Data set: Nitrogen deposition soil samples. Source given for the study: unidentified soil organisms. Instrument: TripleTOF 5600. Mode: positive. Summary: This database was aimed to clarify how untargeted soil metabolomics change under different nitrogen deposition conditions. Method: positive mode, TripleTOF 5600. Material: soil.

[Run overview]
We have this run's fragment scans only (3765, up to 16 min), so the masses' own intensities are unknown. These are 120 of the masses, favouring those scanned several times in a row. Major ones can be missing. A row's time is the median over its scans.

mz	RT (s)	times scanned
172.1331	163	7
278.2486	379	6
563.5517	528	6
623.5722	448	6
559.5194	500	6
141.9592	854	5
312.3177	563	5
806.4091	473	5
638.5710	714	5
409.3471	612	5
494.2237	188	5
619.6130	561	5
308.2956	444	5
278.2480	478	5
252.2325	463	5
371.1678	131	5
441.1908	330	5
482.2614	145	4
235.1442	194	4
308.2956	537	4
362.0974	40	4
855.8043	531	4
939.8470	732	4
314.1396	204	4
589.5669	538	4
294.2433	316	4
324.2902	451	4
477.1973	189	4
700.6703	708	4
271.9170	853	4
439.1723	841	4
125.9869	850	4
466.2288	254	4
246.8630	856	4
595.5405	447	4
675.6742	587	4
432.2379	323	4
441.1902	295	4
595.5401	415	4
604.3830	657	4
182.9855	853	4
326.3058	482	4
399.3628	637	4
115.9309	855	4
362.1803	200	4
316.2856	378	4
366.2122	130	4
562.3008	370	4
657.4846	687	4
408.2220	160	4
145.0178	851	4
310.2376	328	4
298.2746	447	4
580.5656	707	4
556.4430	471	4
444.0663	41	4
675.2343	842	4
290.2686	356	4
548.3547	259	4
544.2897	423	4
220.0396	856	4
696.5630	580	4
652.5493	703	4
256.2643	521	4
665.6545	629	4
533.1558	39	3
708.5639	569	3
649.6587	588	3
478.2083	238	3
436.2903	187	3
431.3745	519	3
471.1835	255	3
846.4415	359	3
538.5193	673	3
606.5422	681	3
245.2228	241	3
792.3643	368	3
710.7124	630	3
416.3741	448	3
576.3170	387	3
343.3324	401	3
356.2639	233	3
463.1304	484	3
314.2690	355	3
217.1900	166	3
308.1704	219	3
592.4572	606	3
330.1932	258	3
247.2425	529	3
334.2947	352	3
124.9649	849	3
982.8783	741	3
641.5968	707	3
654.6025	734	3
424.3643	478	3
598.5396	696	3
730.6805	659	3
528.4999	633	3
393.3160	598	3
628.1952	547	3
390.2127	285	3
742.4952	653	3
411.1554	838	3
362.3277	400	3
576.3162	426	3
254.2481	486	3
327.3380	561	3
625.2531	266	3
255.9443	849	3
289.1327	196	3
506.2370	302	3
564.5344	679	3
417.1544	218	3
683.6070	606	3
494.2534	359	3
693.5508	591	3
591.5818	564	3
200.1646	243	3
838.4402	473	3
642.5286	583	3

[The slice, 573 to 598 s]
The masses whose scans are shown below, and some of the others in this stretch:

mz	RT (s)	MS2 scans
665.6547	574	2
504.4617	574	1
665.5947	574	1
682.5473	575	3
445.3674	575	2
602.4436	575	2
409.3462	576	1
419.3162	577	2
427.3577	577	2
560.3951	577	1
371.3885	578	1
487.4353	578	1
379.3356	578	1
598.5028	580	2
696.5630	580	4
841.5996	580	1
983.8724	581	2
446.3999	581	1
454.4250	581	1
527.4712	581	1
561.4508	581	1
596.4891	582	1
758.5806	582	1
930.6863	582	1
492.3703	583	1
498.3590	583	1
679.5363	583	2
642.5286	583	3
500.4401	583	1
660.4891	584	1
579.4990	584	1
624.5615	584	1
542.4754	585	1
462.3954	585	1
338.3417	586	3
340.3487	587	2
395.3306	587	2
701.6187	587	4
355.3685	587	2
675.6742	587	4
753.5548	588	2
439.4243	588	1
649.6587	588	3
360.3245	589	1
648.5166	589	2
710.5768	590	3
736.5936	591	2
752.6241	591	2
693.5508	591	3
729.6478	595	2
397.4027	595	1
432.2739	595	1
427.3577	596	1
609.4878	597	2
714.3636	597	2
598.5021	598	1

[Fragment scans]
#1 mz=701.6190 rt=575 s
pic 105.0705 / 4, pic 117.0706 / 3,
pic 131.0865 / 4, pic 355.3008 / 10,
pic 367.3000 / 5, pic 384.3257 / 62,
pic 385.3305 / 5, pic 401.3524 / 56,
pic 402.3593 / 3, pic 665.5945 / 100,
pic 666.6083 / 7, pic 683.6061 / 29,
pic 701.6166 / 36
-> [M+H]+ of C44H80N2O4; a weak lead is CCCCCCC(O)CCCCCCCCCCC(=O)NCc1cccc(CNC(=O)CCCCCCCCCCC(O)CCCCCC)c1 or something close to it. Confidence 0.55. Class: Fatty Acyls.
Assigned peaks: 355.3008 = C25H39O+; 367.3000 = C26H39O+; 384.3257 = C26H42NO+; 401.3524 = C26H45N2O+; 665.5945 = C44H77N2O2+ loss of 2 H2O; 683.6061 = C44H79N2O3+ loss of H2O; 701.6166 = C44H81N2O4+ precursor

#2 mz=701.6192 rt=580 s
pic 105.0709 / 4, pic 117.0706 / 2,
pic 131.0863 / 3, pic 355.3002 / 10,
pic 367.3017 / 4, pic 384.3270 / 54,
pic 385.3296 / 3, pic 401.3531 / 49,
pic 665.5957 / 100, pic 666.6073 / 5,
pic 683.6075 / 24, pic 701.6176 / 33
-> [M+H]+ of C44H80N2O4; a weak lead is CCCCCCC(O)CCCCCCCCCCC(=O)NCc1cccc(CNC(=O)CCCCCCCCCCC(O)CCCCCC)c1 or something close to it. Confidence 0.55. Class: Fatty Acyls.
Assigned peaks: 355.3002 = C25H39O+; 367.3017 = C26H39O+; 384.3270 = C26H42NO+; 401.3531 = C26H45N2O+; 665.5957 = C44H77N2O2+ loss of 2 H2O; 683.6075 = C44H79N2O3+ loss of H2O; 701.6176 = C44H81N2O4+ precursor

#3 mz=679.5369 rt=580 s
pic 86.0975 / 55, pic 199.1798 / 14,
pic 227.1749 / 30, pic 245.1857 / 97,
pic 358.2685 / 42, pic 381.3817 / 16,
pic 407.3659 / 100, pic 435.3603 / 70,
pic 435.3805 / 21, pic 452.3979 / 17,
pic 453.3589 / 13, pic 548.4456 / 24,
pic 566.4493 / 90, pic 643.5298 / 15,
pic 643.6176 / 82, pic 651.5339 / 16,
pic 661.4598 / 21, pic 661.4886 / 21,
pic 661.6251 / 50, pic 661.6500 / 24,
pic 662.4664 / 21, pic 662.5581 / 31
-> C38H71N4O6+; most likely C38H70N4O6 as [M+H]+. No structure assigned. A better scan would help confirm this. Confidence 0.73.
Assigned peaks: 86.0975 = C5H12N+; 199.1798 = C11H23N2O+; 227.1749 = C12H23N2O2+; 245.1857 = C12H25N2O3+; 358.2685 = C18H36N3O4+; 381.3817 = C24H49N2O+; 407.3659 = C25H47N2O2+; 435.3603 = C26H47N2O3+; 453.3589 = C27H49O5+; 566.4493 = C32H60N3O5+

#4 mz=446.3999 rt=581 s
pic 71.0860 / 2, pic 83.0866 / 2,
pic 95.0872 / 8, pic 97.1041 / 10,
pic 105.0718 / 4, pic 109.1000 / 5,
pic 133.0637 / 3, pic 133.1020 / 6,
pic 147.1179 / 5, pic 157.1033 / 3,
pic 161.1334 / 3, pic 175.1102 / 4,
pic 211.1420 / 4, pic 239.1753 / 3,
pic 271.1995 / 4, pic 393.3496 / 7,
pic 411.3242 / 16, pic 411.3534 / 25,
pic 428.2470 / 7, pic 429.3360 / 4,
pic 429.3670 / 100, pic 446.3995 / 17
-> Ion formula probably C29H52NO2+. A better scan would help confirm this.

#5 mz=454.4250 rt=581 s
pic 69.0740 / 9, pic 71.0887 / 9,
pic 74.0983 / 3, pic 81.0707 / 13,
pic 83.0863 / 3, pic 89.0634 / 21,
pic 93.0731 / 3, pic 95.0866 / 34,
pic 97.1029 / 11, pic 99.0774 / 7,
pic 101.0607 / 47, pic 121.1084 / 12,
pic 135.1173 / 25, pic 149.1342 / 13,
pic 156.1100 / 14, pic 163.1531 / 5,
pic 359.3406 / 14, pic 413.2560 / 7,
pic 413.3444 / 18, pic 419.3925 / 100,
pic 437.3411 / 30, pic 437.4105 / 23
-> Ion formula probably C28H56NO3+. Confidence 0.71.
Assigned peaks: 81.0707 = C6H9+; 95.0866 = C7H11+; 97.1029 = C7H13+; 101.0607 = C5H9O2+; 135.1173 = C10H15+; 149.1342 = C11H17+; 419.3925 = C28H51O2+ loss of H2O + NH3

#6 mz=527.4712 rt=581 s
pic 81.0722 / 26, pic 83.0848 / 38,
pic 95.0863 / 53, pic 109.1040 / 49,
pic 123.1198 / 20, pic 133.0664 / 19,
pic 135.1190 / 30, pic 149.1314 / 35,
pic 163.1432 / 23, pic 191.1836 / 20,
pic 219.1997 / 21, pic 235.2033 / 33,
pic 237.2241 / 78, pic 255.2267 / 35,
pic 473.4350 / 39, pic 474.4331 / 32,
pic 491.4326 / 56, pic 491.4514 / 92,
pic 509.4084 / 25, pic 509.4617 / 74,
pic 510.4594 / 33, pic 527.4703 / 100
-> Ion formula probably C32H63O5+. A better scan would help confirm this. Confidence 0.85.
Assigned peaks: 83.0848 = C6H11+; 95.0863 = C7H11+; 133.0664 = C9H9O+; 149.1314 = C11H17+; 237.2241 = C16H29O+; 473.4350 = C32H57O2+ loss of 3 H2O; 491.4514 = C32H59O3+ loss of 2 H2O; 509.4617 = C32H61O4+ loss of H2O; 527.4703 = C32H63O5+ precursor

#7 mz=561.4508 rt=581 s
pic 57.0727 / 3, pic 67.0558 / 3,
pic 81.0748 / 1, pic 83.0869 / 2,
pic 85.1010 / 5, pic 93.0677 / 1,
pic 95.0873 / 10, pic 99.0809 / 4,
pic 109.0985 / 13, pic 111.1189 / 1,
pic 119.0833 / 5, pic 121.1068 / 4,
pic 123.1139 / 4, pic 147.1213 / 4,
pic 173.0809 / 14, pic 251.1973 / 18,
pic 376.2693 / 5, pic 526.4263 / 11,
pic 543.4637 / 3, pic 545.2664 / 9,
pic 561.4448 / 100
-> Small ions: 95.0873 C7H11+, 85.1010 C6H13+, 83.0869 C6H11+, 67.0558 C5H7+.

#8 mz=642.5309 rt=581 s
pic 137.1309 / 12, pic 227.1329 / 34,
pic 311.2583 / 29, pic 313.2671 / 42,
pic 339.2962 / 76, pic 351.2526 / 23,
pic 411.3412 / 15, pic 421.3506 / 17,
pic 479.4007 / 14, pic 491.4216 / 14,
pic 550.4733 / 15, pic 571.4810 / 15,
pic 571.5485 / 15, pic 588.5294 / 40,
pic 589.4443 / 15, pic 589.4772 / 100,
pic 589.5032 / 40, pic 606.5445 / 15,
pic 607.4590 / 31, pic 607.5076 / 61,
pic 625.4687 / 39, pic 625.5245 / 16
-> Not annotated.

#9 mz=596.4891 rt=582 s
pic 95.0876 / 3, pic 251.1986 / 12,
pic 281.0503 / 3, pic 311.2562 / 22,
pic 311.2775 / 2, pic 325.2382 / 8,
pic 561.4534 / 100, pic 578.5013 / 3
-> Ion formula probably C35H66NO6+.
Assigned peaks: 251.1986 = C16H27O2+; 311.2562 = C19H35O3+; 325.2382 = C19H33O4+; 561.4534 = C35H61O5+ loss of H2O + NH3

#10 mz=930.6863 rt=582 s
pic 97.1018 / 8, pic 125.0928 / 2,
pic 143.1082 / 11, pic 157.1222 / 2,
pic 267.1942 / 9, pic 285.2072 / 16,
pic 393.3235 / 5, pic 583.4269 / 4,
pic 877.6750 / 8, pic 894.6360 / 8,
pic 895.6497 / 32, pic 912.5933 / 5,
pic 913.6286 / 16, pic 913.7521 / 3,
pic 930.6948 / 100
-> Losses from the precursor: H2O + NH3 to 895.6497. Small ions: 143.1082 C8H15O2+, 97.1018 C7H13+.

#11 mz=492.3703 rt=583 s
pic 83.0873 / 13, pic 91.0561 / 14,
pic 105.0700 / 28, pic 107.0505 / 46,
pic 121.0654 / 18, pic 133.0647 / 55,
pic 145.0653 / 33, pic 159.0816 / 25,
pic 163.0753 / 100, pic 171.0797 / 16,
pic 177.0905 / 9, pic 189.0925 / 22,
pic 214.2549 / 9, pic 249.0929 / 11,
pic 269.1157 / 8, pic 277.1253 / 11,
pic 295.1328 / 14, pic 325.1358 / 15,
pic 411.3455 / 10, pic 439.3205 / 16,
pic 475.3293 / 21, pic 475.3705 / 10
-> Ion formula probably C29H50NO5+. Confidence 0.60.
Assigned peaks: 83.0873 = C6H11+; 105.0700 = C8H9+; 107.0505 = C7H7O+; 121.0654 = C8H9O+; 133.0647 = C9H9O+; 145.0653 = C10H9O+; 159.0816 = C11H11O+; 163.0753 = C10H11O2+; 171.0797 = C12H11O+; 177.0905 = C11H13O2+; 189.0925 = C12H13O2+; 214.2549 = C14H32N+; 269.1157 = C17H17O3+; 411.3455 = C25H47O4+ loss of C4H3NO; 439.3205 = C29H43O3+ loss of 2 H2O + NH3

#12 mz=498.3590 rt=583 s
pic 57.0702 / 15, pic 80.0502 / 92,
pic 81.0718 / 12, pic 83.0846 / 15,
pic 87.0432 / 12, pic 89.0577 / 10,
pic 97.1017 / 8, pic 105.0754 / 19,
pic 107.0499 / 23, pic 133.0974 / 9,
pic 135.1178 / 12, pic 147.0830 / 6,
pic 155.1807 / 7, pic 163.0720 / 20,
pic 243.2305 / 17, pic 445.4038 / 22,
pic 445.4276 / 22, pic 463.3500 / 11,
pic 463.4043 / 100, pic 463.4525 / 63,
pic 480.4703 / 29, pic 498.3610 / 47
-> Small ions: 155.1807 C11H23+, 135.1178 C10H15+, 97.1017 C7H13+, 87.0432 C4H7O2+, 83.0846 C6H11+, 80.0502 C5H6N+, 57.0702 C4H9+.

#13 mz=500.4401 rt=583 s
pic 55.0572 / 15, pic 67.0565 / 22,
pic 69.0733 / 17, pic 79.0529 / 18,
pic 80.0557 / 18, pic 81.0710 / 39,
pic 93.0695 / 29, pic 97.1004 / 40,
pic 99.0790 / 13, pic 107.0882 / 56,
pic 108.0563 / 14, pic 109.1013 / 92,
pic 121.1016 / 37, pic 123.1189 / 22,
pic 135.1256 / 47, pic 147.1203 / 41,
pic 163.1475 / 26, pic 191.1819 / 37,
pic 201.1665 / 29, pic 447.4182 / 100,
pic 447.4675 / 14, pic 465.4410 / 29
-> Small ions: 121.1016 C9H13+, 97.1004 C7H13+, 81.0710 C6H9+.

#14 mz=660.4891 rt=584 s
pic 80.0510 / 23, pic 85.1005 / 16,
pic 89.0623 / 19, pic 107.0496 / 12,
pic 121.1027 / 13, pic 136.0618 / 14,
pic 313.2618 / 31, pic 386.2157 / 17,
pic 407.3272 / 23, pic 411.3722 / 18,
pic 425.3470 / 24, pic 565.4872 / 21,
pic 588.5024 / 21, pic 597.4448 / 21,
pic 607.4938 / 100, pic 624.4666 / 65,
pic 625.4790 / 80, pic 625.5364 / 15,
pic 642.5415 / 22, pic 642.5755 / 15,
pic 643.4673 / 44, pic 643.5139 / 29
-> Losses from the precursor: NH3 to 643.4673, 2 H2O to 624.4666. Small ions: 121.1027 C9H13+, 85.1005 C6H13+, 80.0510 C5H6N+.

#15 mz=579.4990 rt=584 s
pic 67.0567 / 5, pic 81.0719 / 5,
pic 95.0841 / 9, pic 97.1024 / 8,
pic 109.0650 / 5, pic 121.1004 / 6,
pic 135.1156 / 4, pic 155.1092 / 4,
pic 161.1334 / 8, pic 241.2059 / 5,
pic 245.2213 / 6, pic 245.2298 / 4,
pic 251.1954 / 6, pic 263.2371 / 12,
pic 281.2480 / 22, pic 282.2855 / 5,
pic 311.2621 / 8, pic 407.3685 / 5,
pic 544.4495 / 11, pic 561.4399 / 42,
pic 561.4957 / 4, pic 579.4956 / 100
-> Ion formula probably C36H67O5+. A better scan would help confirm this.

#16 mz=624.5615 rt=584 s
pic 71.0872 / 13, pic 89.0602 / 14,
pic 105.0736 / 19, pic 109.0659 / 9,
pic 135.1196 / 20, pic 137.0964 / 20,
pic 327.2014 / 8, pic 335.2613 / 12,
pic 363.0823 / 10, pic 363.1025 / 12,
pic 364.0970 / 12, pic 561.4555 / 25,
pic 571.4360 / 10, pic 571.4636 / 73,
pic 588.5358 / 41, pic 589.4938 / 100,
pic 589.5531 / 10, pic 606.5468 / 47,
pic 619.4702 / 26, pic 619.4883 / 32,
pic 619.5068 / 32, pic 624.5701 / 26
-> Losses from the precursor: H2O to 606.5468. Small ions: 89.0602 C4H9O2+, 71.0872 C5H11+.

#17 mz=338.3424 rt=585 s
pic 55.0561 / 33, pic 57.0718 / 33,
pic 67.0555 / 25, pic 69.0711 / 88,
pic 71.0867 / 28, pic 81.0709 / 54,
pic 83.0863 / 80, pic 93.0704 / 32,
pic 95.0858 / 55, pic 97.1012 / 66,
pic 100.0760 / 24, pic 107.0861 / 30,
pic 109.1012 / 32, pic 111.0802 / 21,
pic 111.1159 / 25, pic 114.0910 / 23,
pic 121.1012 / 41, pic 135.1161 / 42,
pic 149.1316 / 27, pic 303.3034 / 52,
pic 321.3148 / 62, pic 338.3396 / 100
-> Ion formula C22H44NO+; adduct and structure open. Confidence 1.00. Class: Fatty Acyls.
Assigned peaks: 67.0555 = C5H7+; 69.0711 = C5H9+; 71.0867 = C5H11+; 81.0709 = C6H9+; 83.0863 = C6H11+; 93.0704 = C7H9+; 95.0858 = C7H11+; 97.1012 = C7H13+; 100.0760 = C5H10NO+; 107.0861 = C8H11+; 109.1012 = C8H13+; 111.0802 = C7H11O+; 111.1159 = C8H15+; 114.0910 = C6H12NO+; 121.1012 = C9H13+; 135.1161 = C10H15+; 149.1316 = C11H17+; 303.3034 = C22H39+ loss of H2O + NH3; 321.3148 = C22H41O+ loss of NH3; 338.3396 = C22H44NO+ precursor

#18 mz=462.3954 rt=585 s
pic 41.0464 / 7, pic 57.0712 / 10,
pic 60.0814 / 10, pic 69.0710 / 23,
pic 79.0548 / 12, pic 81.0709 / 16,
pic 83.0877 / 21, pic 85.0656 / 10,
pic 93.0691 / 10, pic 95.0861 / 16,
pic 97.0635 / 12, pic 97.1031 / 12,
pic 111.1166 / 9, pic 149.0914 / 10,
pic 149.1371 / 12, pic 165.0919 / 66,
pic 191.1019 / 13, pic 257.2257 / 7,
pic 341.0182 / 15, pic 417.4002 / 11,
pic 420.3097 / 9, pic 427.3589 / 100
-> Ion formula probably C29H52NO3+. Confidence 0.68.
Assigned peaks: 57.0712 = C4H9+; 60.0814 = C3H10N+; 69.0710 = C5H9+; 79.0548 = C6H7+; 81.0709 = C6H9+; 85.0656 = C5H9O+; 93.0691 = C7H9+; 95.0861 = C7H11+; 97.0635 = C6H9O+; 111.1166 = C8H15+; 165.0919 = C10H13O2+; 257.2257 = C19H29+; 427.3589 = C29H47O2+ loss of H2O + NH3

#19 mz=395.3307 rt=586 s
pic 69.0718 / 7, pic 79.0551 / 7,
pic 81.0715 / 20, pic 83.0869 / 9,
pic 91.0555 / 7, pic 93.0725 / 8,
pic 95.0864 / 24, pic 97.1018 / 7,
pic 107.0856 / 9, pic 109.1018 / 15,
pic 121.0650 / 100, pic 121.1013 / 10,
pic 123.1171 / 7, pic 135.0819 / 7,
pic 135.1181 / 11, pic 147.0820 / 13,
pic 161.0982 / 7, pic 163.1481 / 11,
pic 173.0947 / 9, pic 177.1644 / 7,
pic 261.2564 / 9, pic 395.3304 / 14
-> C28H43O+; most likely C28H42O as [M+H]+. No structure assigned. Confidence 0.75. Class: Steroids and steroid derivatives.
Possible structures for C28H42O [M+H]+ (probability): 24-methylenecholesta-1,4-dien-3-one, C=C(CCC(C)C1CCC2C3CCC4=CC(=O)C=CC4(C)C3CCC12C)C(C)C, p=0.18; something else, p=0.82
Assigned peaks: 79.0551 = C6H7+; 81.0715 = C6H9+; 83.0869 = C6H11+; 91.0555 = C7H7+; 95.0864 = C7H11+; 97.1018 = C7H13+; 107.0856 = C8H11+; 109.1018 = C8H13+; 121.0650 = C8H9O+; 121.1013 = C9H13+; 123.1171 = C9H15+; 135.0819 = C9H11O+; 135.1181 = C10H15+; 147.0820 = C10H11O+; 163.1481 = C12H19+; 177.1644 = C13H21+; 261.2564 = C19H33+; 395.3304 = C28H43O+ precursor

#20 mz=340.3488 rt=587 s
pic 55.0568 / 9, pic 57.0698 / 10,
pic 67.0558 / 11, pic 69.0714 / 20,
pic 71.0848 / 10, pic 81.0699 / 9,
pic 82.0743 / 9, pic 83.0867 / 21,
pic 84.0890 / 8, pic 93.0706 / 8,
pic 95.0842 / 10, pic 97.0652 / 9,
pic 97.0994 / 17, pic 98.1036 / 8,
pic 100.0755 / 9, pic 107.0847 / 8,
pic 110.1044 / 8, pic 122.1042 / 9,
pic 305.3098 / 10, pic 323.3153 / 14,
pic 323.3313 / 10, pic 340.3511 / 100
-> Ion formula C22H44NO+; adduct and structure open. What was isolated is the M+2 isotope of that ion.

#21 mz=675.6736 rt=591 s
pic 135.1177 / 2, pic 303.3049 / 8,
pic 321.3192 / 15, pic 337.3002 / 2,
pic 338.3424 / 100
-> Ion formula C44H87N2O2+; adduct and structure open. Confidence 0.98.
Assigned peaks: 303.3049 = C22H39+; 338.3424 = C22H44NO+

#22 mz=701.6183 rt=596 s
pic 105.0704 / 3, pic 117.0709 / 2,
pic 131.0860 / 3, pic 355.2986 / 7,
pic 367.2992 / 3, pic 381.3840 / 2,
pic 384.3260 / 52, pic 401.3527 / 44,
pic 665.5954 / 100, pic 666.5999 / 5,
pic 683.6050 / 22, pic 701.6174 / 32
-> [M+H]+ of C44H80N2O4; a weak lead is CCCCCCC(O)CCCCCCCCCCC(=O)NCc1cccc(CNC(=O)CCCCCCCCCCC(O)CCCCCC)c1 or something close to it. Confidence 0.55. Class: Fatty Acyls.
Assigned peaks: 384.3260 = C26H42NO+; 401.3527 = C26H45N2O+; 665.5954 = C44H77N2O2+ loss of 2 H2O; 683.6050 = C44H79N2O3+ loss of H2O; 701.6174 = C44H81N2O4+ precursor

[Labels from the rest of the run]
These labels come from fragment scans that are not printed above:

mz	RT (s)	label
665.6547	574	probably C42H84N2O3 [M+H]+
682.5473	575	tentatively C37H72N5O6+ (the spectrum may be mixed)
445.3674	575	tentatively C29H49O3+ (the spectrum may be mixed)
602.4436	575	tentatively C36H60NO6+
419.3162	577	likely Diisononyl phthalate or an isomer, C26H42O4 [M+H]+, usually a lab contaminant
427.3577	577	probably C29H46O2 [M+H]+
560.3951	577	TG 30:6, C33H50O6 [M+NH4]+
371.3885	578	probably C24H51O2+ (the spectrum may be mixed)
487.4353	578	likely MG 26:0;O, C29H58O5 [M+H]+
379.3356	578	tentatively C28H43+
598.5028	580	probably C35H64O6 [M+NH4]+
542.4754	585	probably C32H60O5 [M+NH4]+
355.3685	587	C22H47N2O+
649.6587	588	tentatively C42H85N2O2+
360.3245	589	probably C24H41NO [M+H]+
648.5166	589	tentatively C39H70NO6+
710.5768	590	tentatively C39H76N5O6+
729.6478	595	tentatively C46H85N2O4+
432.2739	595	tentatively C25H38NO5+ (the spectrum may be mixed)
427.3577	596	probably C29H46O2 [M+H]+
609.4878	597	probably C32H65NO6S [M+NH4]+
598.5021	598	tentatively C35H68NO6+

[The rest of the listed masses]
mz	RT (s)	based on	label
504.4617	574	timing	probably [M+NH4]+ of the molecule that gives 487.4353 (likely MG 26:0;O)
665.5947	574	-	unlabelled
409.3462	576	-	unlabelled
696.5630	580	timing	probably [M+NH4]+ of the molecule that gives 679.5363 (C38H70N4O6)
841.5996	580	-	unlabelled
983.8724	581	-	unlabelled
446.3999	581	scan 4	tentatively C29H52NO2+
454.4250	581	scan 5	tentatively C28H56NO3+
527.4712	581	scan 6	tentatively C32H63O5+
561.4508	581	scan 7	unlabelled
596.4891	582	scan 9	tentatively C35H66NO6+
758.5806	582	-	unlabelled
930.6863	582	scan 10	unlabelled
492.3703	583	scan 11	tentatively C29H50NO5+
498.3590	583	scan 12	unlabelled
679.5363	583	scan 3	probably C38H70N4O6 [M+H]+
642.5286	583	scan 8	unlabelled
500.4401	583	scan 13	unlabelled
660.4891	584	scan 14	unlabelled
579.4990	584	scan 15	tentatively C36H67O5+
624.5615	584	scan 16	unlabelled
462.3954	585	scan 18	tentatively C29H52NO3+
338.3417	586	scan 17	C22H44NO+
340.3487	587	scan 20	perhaps an isotope peak of C22H44NO+
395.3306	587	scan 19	probably C28H42O [M+H]+
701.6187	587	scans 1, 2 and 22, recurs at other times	tentatively CCCCCCC(O)CCCCCCCCCCC(=O)NCc1cccc(CNC(=O)CCCCCCCCCCC(O)CCCCCC)c1 or an isomer, C44H80N2O4 [M+H]+, usually a lab contaminant (perhaps background, or a peak's tail)
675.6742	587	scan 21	C44H87N2O2+
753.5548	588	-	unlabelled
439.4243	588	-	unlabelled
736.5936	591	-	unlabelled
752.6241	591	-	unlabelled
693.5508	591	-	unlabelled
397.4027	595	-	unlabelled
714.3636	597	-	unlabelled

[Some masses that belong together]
- At 578 s, 2 masses probably come from one molecule, likely MG 26:0;O (C29H58O5): 487.4353 [M+H]+ and 504.4617 [M+NH4]+.
- At 583 s, 2 masses probably come from one molecule, C38H70N4O6: 679.5363 [M+H]+ and 696.5630 [M+NH4]+.